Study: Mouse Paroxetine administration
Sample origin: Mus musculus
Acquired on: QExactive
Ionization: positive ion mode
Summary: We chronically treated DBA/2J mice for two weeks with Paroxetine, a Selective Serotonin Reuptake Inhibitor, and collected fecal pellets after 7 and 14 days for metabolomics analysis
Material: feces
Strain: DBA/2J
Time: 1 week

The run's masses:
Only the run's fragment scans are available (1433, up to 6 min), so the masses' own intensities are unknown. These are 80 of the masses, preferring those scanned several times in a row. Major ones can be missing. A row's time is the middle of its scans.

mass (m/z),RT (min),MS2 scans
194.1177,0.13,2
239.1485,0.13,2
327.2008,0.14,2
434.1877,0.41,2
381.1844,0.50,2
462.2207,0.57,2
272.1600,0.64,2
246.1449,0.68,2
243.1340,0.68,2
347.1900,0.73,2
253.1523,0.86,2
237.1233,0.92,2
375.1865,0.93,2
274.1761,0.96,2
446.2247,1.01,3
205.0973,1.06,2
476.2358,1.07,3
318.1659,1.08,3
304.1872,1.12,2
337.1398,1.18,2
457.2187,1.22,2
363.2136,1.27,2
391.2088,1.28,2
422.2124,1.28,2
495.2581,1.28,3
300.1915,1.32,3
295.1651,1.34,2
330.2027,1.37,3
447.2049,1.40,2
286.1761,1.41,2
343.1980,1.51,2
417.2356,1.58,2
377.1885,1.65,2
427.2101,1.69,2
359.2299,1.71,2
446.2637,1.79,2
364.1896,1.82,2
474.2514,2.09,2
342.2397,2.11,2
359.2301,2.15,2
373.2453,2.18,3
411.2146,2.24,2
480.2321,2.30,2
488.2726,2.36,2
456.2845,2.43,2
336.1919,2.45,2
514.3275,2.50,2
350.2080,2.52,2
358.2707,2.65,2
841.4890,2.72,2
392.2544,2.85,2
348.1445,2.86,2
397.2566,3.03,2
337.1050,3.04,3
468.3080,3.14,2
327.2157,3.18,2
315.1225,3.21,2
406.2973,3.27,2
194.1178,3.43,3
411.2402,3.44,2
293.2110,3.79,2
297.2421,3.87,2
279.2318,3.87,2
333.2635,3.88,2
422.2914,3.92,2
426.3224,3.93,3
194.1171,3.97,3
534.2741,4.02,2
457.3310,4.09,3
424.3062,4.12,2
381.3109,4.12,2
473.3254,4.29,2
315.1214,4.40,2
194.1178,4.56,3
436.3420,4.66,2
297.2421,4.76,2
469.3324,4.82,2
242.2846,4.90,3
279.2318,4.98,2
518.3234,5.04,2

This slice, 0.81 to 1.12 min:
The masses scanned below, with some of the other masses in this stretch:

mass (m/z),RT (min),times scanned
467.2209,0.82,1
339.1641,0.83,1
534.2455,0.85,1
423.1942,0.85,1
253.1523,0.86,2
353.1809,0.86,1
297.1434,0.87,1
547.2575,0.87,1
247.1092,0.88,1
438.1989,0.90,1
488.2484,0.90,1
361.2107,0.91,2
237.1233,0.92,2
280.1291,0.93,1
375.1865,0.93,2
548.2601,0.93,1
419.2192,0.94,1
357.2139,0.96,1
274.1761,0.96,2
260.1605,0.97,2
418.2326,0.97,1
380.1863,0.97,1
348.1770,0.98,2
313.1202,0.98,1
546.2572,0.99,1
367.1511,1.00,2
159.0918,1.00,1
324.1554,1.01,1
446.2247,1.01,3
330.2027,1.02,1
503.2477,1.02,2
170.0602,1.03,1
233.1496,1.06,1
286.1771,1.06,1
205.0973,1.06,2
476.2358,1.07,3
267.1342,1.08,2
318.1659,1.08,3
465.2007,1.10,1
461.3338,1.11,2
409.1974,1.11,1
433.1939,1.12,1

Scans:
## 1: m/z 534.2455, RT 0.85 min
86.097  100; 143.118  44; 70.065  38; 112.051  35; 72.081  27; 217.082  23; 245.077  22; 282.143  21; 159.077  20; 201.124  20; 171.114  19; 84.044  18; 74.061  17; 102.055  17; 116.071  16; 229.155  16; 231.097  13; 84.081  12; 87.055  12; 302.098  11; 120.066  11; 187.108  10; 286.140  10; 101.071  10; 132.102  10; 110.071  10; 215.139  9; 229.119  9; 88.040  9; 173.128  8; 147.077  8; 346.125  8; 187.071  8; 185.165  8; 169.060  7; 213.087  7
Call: By mass alone: 147.077 C5H11N2O3+, 132.102 C6H14NO2+, 116.071 C5H10NO2+, 110.071 C5H8N3+, 102.055 C4H8NO2+, 101.071 C4H9N2O+, 88.040 C3H6NO2+, 87.055 C3H7N2O+, 86.097 C5H12N+, 84.081 C5H10N+, 84.044 C4H6NO+, 74.061 C3H8NO+, 72.081 C4H10N+, 70.065 C4H8N+.

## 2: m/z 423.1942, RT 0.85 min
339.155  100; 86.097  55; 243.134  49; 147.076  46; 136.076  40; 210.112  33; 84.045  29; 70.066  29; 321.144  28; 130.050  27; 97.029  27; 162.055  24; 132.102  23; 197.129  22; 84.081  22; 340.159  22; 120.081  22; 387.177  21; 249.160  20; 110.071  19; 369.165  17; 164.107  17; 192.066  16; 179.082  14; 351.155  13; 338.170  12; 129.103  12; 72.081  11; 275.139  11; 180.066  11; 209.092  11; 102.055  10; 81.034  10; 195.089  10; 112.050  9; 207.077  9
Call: By mass alone: 164.107 C10H14NO+, 147.076 C5H11N2O3+, 136.076 C8H10NO+, 132.102 C6H14NO2+, 130.050 C5H8NO3+, 129.103 C6H13N2O+, 112.050 C4H6N3O+, 110.071 C5H8N3+, 102.055 C4H8NO2+, 97.029 C5H5O2+, 86.097 C5H12N+, 84.081 C5H10N+, 84.045 C4H6NO+, 81.034 C5H5O+, 72.081 C4H10N+, 70.066 C4H8N+.

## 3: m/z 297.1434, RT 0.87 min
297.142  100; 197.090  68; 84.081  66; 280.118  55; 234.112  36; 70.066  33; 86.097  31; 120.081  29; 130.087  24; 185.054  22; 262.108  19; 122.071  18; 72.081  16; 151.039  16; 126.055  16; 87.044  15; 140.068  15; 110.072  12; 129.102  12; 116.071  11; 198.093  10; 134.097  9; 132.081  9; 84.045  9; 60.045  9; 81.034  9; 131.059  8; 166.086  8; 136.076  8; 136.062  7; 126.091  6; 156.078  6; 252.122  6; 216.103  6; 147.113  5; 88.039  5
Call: Neutral losses: NH3 to 280.118, H2O + NH3 to 262.108. By mass alone: 147.113 C6H15N2O2+, 134.097 C9H12N+, 132.081 C9H10N+, 130.087 C6H12NO2+, 122.071 C6H8N3+, 116.071 C5H10NO2+, 88.039 C3H6NO2+, 87.044 C4H7O2+, 86.097 C5H12N+, 84.081 C5H10N+, 84.045 C4H6NO+, 81.034 C5H5O+, 72.081 C4H10N+, 70.066 C4H8N+, 60.045 C2H6NO+.

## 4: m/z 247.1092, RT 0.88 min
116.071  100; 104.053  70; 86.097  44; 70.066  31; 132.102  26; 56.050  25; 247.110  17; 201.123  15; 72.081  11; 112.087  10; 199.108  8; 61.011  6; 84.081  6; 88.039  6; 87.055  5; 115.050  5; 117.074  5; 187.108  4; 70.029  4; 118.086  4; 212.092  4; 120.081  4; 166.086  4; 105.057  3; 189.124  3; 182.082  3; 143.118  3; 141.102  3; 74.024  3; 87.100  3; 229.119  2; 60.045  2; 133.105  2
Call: By mass alone: 116.071 C5H10NO2+, 88.039 C3H6NO2+, 87.055 C3H7N2O+, 84.081 C5H10N+, 72.081 C4H10N+, 70.066 C4H8N+, 56.050 C3H6N+.

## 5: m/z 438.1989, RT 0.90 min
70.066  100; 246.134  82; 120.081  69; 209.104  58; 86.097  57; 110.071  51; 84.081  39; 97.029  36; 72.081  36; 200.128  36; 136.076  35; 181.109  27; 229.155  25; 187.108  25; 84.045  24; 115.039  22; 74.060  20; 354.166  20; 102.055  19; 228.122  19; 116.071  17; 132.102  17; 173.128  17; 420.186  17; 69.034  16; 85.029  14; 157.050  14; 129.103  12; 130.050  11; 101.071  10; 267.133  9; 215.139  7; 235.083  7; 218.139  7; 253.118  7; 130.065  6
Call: Candidate ion formulas, none certain: C19H28N5O7+, score 0.38. By mass alone: 136.076 C8H10NO+, 130.065 C9H8N+, 130.050 C5H8NO3+, 129.103 C6H13N2O+, 116.071 C5H10NO2+, 115.039 C5H7O3+, 110.071 C5H8N3+, 102.055 C4H8NO2+, 101.071 C4H9N2O+, 97.029 C5H5O2+, 86.097 C5H12N+, 85.029 C4H5O2+, 84.081 C5H10N+, 84.045 C4H6NO+, 74.060 C3H8NO+, 72.081 C4H10N+, 70.066 C4H8N+, 69.034 C4H5O+.

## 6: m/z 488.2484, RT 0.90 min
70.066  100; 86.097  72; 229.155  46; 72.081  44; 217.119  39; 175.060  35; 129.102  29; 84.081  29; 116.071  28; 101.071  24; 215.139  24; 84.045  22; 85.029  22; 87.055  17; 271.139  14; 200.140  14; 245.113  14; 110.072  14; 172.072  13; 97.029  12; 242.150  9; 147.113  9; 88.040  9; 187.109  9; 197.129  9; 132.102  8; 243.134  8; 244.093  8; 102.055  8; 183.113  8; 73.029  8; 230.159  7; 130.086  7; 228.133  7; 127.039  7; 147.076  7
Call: By mass alone: 147.113 C6H15N2O2+, 147.076 C5H11N2O3+, 127.039 C6H7O3+, 116.071 C5H10NO2+, 102.055 C4H8NO2+, 101.071 C4H9N2O+, 97.029 C5H5O2+, 88.040 C3H6NO2+, 87.055 C3H7N2O+, 86.097 C5H12N+, 85.029 C4H5O2+, 84.081 C5H10N+, 84.045 C4H6NO+, 73.029 C3H5O2+, 72.081 C4H10N+, 70.066 C4H8N+.

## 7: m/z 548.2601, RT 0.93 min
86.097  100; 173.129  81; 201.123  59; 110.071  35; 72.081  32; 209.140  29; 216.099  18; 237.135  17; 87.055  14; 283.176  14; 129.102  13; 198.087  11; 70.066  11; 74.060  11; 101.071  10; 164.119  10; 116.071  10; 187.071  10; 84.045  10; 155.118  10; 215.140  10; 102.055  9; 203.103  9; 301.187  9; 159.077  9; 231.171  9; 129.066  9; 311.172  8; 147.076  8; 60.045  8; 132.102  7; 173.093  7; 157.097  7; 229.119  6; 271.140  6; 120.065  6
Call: Candidate ion formulas, none certain: C27H38N3O9+, score 0.12. By mass alone: 159.077 C6H11N2O3+, 147.076 C5H11N2O3+, 129.066 C5H9N2O2+, 116.071 C5H10NO2+, 110.071 C5H8N3+, 102.055 C4H8NO2+, 101.071 C4H9N2O+, 87.055 C3H7N2O+, 86.097 C5H12N+, 84.045 C4H6NO+, 74.060 C3H8NO+, 72.081 C4H10N+, 70.066 C4H8N+, 60.045 C2H6NO+.

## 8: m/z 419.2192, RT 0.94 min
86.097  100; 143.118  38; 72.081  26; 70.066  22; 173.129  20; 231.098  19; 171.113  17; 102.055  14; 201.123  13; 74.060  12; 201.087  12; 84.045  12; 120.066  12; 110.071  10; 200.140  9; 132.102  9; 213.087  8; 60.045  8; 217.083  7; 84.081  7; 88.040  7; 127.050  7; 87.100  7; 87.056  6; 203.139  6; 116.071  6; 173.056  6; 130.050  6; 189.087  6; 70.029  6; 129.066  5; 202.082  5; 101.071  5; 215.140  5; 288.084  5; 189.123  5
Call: Candidate ion formulas, none certain: C22H31N2O6+, score 0.14. By mass alone: 173.056 C6H9N2O4+, 143.118 C7H15N2O+, 132.102 C6H14NO2+, 130.050 C5H8NO3+, 129.066 C5H9N2O2+, 127.050 C5H7N2O2+, 116.071 C5H10NO2+, 110.071 C5H8N3+, 102.055 C4H8NO2+, 101.071 C4H9N2O+, 88.040 C3H6NO2+, 87.056 C3H7N2O+, 86.097 C5H12N+, 84.081 C5H10N+, 84.045 C4H6NO+, 74.060 C3H8NO+, 72.081 C4H10N+, 70.066 C4H8N+, 70.029 C3H4NO+, 60.045 C2H6NO+.

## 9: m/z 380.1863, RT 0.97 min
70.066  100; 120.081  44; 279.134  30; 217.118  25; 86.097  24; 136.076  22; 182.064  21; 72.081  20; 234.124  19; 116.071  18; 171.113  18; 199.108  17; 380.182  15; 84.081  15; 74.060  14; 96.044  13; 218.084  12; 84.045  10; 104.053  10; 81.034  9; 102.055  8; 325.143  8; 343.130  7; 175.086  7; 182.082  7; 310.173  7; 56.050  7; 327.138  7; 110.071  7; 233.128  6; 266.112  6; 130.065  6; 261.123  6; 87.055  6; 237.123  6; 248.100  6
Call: By mass alone: 136.076 C8H10NO+, 130.065 C9H8N+, 116.071 C5H10NO2+, 110.071 C5H8N3+, 102.055 C4H8NO2+, 96.044 C5H6NO+, 87.055 C3H7N2O+, 86.097 C5H12N+, 84.081 C5H10N+, 84.045 C4H6NO+, 81.034 C5H5O+, 74.060 C3H8NO+, 72.081 C4H10N+, 70.066 C4H8N+, 56.050 C3H6N+.

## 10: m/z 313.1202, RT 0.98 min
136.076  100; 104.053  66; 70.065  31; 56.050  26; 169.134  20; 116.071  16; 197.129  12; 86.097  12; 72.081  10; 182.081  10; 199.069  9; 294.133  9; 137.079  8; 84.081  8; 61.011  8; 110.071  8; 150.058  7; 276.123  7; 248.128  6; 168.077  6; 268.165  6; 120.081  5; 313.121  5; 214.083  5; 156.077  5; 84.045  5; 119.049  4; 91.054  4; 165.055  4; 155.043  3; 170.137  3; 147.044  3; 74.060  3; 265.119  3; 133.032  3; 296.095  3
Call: Ion C14H21N2O4S+, likely [M+H]+ of C14H20N2O4S; structure open. Class: Carboxylic acids and derivatives.
Fragment ions:
- 313.121 = C14H21N2O4S+ (precursor)
- 248.128 = C14H18NO3+ (loss of H3NOS)
- 197.129 = C10H17N2O2+
- 182.081 = C9H12NO3+
- 169.134 = C9H17N2O+
- 150.058 = C5H12NO2S+
- 136.076 = C8H10NO+
- 119.049 = C8H7O+
- 116.071 = C5H10NO2+
- 104.053 = C4H10NS+
- 91.054 = C7H7+
- 86.097 = C5H12N+
- 84.081 = C5H10N+
- 84.045 = C4H6NO+
- 72.081 = C4H10N+
- 70.065 = C4H8N+
- 61.011 = C2H5S+
- 56.050 = C3H6N+
Ranked candidates for C14H20N2O4S [M+H]+:
- Methionyl-tyrosine, CSCCC(N)C(=O)NC(Cc1ccc(O)cc1)C(=O)O 49%
- Tyr-Met, CSCCC(NC(=O)C(N)Cc1ccc(O)cc1)C(=O)O 4%
- something else 47%

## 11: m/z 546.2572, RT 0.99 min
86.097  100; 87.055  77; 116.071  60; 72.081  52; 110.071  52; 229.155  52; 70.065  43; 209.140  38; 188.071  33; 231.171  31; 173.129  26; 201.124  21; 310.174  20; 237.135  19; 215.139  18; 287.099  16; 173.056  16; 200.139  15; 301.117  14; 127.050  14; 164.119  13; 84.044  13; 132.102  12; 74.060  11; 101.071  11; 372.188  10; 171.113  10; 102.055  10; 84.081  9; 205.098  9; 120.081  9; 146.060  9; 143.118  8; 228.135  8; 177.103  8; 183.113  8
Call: By mass alone: 173.056 C6H9N2O4+, 143.118 C7H15N2O+, 132.102 C6H14NO2+, 127.050 C5H7N2O2+, 116.071 C5H10NO2+, 110.071 C5H8N3+, 102.055 C4H8NO2+, 101.071 C4H9N2O+, 87.055 C3H7N2O+, 86.097 C5H12N+, 84.081 C5H10N+, 84.044 C4H6NO+, 74.060 C3H8NO+, 72.081 C4H10N+, 70.065 C4H8N+.

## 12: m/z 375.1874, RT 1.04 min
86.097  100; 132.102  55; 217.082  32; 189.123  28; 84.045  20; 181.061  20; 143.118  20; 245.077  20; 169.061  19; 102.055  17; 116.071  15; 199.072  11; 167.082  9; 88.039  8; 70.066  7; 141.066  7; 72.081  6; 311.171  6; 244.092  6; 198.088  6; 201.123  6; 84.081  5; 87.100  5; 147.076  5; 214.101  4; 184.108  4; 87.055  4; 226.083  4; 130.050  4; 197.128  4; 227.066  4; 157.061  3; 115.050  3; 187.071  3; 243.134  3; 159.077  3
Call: Ion C15H27N4O7+, likely [M+H]+ of C15H26N4O7; structure open.
Fragment ions:
- 311.171 = C14H23N4O4+ (loss of CH2O2 + H2O)
- 245.077 = C9H13N2O6+
- 244.092 = C9H14N3O5+
- 226.083 = C9H12N3O4+
- 217.082 = C8H13N2O5+
- 201.123 = C9H17N2O3+
- 199.072 = C8H11N2O4+
- 198.088 = C8H12N3O3+
- 189.123 = C8H17N2O3+
- 184.108 = C8H14N3O2+
- 181.061 = C8H9N2O3+
- 169.061 = C7H9N2O3+
- 167.082 = C8H11N2O2+
- 147.076 = C5H11N2O3+
- 143.118 = C7H15N2O+
- 141.066 = C6H9N2O2+
- 132.102 = C6H14NO2+
- 116.071 = C5H10NO2+
- 102.055 = C4H8NO2+
- 88.039 = C3H6NO2+
- 87.055 = C3H7N2O+
- 86.097 = C5H12N+
- 84.081 = C5H10N+
- 84.045 = C4H6NO+
- 72.081 = C4H10N+
- 70.066 = C4H8N+

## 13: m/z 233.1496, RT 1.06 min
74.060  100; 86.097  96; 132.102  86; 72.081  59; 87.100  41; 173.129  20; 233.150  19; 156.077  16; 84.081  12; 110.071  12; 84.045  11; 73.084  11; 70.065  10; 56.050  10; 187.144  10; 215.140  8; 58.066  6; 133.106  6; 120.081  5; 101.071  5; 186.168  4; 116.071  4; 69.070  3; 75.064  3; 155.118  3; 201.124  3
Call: Ion C10H21N2O4+, likely [M+H]+ of C10H20N2O4; structure open. Class: Carboxylic acids and derivatives.
Fragment ions:
- 233.150 = C10H21N2O4+ (precursor)
- 215.140 = C10H19N2O3+ (loss of H2O)
- 187.144 = C9H19N2O2+ (loss of CH2O2)
- 173.129 = C8H17N2O2+ (loss of C2H4O2)
- 132.102 = C6H14NO2+
- 101.071 = C4H9N2O+
- 86.097 = C5H12N+
- 84.081 = C5H10N+
- 84.045 = C4H6NO+
- 74.060 = C3H8NO+
- 72.081 = C4H10N+
- 70.065 = C4H8N+
- 58.066 = C3H8N+
- 56.050 = C3H6N+
Ranked candidates for C10H20N2O4 [M+H]+:
- Threonylleucine, CC(C)CC(NC(=O)C(N)C(C)O)C(=O)O 7%
- Thr-Ile, CCC(C)C(NC(=O)C(N)C(C)O)C(=O)O 6%
- something else 87%

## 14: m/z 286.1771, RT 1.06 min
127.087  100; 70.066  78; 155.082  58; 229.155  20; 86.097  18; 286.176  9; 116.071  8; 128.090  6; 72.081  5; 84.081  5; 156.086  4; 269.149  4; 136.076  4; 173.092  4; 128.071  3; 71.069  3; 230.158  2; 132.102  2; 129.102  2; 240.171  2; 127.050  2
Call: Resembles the [M+H]+ spectrum of diprotin A (CCC(C)C(N)C(=O)N1CCCC1C(=O)NC(C(=O)O)C(C)CC, m/z 342.2387); the precursor differs by -C4H8. Ion C13H24N3O4+, neutral C13H23N3O4. The formula is firmer than the structure.
Fragment ions:
- 286.176 = C13H24N3O4+ (precursor)
- 229.155 = C11H21N2O3+ (loss of C2H3NO)
- 173.092 = C7H13N2O3+
- 155.082 = C7H11N2O2+
- 132.102 = C6H14NO2+
- 129.102 = C6H13N2O+
- 127.087 = C6H11N2O+
- 116.071 = C5H10NO2+
- 86.097 = C5H12N+
- 84.081 = C5H10N+
- 72.081 = C4H10N+
- 70.066 = C4H8N+

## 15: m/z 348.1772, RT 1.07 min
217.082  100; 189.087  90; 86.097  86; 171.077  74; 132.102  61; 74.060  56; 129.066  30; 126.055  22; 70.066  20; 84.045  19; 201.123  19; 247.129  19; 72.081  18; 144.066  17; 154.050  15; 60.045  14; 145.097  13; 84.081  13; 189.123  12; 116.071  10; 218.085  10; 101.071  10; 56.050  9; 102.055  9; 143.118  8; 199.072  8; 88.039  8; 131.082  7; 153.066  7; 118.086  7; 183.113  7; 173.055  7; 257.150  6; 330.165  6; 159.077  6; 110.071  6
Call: Ion C14H26N3O7+, likely [M+H]+ of C14H25N3O7; structure open.
Fragment ions:
- 330.165 = C14H24N3O6+ (loss of H2O)
- 257.150 = C12H21N2O4+ (loss of C2H5NO3)
- 247.129 = C10H19N2O5+
- 217.082 = C8H13N2O5+
- 201.123 = C9H17N2O3+
- 199.072 = C8H11N2O4+
- 189.123 = C8H17N2O3+
- 189.087 = C7H13N2O4+
- 183.113 = C9H15N2O2+
- 173.055 = C6H9N2O4+
- 171.077 = C7H11N2O3+
- 159.077 = C6H11N2O3+
- 154.050 = C7H8NO3+
- 153.066 = C7H9N2O2+
- 145.097 = C6H13N2O2+
- 144.066 = C6H10NO3+
- 143.118 = C7H15N2O+
- 132.102 = C6H14NO2+
- 131.082 = C5H11N2O2+
- 129.066 = C5H9N2O2+
- 126.055 = C6H8NO2+
- 118.086 = C5H12NO2+
- 116.071 = C5H10NO2+
- 110.071 = C5H8N3+
- 102.055 = C4H8NO2+
- 101.071 = C4H9N2O+
- 88.039 = C3H6NO2+
- 86.097 = C5H12N+
- 84.081 = C5H10N+
- 84.045 = C4H6NO+
- 74.060 = C3H8NO+
- 72.081 = C4H10N+
- 70.066 = C4H8N+
- 60.045 = C2H6NO+
- 56.050 = C3H6N+

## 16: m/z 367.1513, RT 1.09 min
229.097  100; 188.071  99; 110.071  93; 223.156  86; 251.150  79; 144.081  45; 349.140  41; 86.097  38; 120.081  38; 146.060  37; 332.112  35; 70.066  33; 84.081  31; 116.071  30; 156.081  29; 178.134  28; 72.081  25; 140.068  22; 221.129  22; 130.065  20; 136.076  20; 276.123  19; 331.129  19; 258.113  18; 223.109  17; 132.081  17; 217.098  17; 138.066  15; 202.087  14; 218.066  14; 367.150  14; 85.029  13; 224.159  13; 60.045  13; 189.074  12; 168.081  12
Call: Ion C17H23N2O7+, likely [M+H]+ of C17H22N2O7; structure open.
Fragment ions:
- 367.150 = C17H23N2O7+ (precursor)
- 349.140 = C17H21N2O6+ (loss of H2O)
- 331.129 = C17H19N2O5+ (loss of 2 H2O)
- 276.123 = C15H18NO4+ (loss of C2H5NO3)
- 258.113 = C15H16NO3+
- 229.097 = C13H13N2O2+
- 223.109 = C11H15N2O3+
- 221.129 = C12H17N2O2+
- 218.066 = C8H12NO6+
- 217.098 = C12H13N2O2+
- 202.087 = C12H12NO2+
- 188.071 = C11H10NO2+
- 168.081 = C12H10N+
- 156.081 = C11H10N+
- 146.060 = C9H8NO+
- 144.081 = C10H10N+
- 136.076 = C8H10NO+
- 132.081 = C9H10N+
- 130.065 = C9H8N+
- 116.071 = C5H10NO2+
- 86.097 = C5H12N+
- 85.029 = C4H5O2+
- 84.081 = C5H10N+
- 72.081 = C4H10N+
- 70.066 = C4H8N+
- 60.045 = C2H6NO+
Ranked candidates for C17H22N2O7 [M+H]+:
- 1-beta-D-Glucopyranosyl-L-tryptophan, NC(Cc1cn(C2OC(CO)C(O)C(O)C2O)c2ccccc12)C(=O)O 9%
- Tryptophan 2-C-mannoside, NC(Cc1c(C2OC(CO)C(O)C(O)C2O)[nH]c2ccccc12)C(=O)O 6%
- something else 85%

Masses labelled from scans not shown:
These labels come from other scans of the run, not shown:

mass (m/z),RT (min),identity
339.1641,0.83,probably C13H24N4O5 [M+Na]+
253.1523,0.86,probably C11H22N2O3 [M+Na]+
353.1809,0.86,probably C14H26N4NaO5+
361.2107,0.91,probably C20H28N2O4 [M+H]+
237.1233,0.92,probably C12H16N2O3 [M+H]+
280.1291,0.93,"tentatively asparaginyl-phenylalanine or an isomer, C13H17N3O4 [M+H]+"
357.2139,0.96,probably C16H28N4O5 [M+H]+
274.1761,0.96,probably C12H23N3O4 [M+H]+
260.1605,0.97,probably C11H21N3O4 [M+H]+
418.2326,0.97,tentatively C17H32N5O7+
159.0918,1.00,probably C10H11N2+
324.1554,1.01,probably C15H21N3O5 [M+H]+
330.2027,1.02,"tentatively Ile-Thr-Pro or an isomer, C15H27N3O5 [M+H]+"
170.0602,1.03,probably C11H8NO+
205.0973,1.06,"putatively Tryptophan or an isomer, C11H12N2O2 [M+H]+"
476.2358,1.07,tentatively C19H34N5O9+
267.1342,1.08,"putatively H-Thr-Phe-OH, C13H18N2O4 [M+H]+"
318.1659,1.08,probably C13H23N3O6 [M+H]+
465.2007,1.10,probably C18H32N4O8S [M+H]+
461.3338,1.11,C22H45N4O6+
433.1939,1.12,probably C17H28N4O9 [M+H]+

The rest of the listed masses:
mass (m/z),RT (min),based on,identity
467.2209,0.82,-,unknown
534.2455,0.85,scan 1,unknown
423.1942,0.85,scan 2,unknown
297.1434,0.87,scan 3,unknown
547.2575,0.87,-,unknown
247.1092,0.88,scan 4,unknown
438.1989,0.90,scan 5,unknown
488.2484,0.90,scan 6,unknown
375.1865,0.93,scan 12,probably C15H26N4O7 [M+H]+
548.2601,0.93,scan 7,unknown
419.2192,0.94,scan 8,unknown
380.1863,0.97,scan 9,unknown
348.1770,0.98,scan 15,probably C14H25N3O7 [M+H]+
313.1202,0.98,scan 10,probably C14H20N2O4S [M+H]+
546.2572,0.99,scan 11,unknown
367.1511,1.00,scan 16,probably C17H22N2O7 [M+H]+
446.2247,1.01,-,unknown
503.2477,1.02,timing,probably [2M+K]+ of the molecule that gives 233.1496 (C10H20N2O4)
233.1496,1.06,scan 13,probably C10H20N2O4 [M+H]+
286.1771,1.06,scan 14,probably C13H23N3O4 [M+H]+
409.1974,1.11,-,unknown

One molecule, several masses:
- At 1.06 min, 2 masses probably come from one molecule, C10H20N2O4: 233.1496 [M+H]+ and 503.2477 [2M+K]+.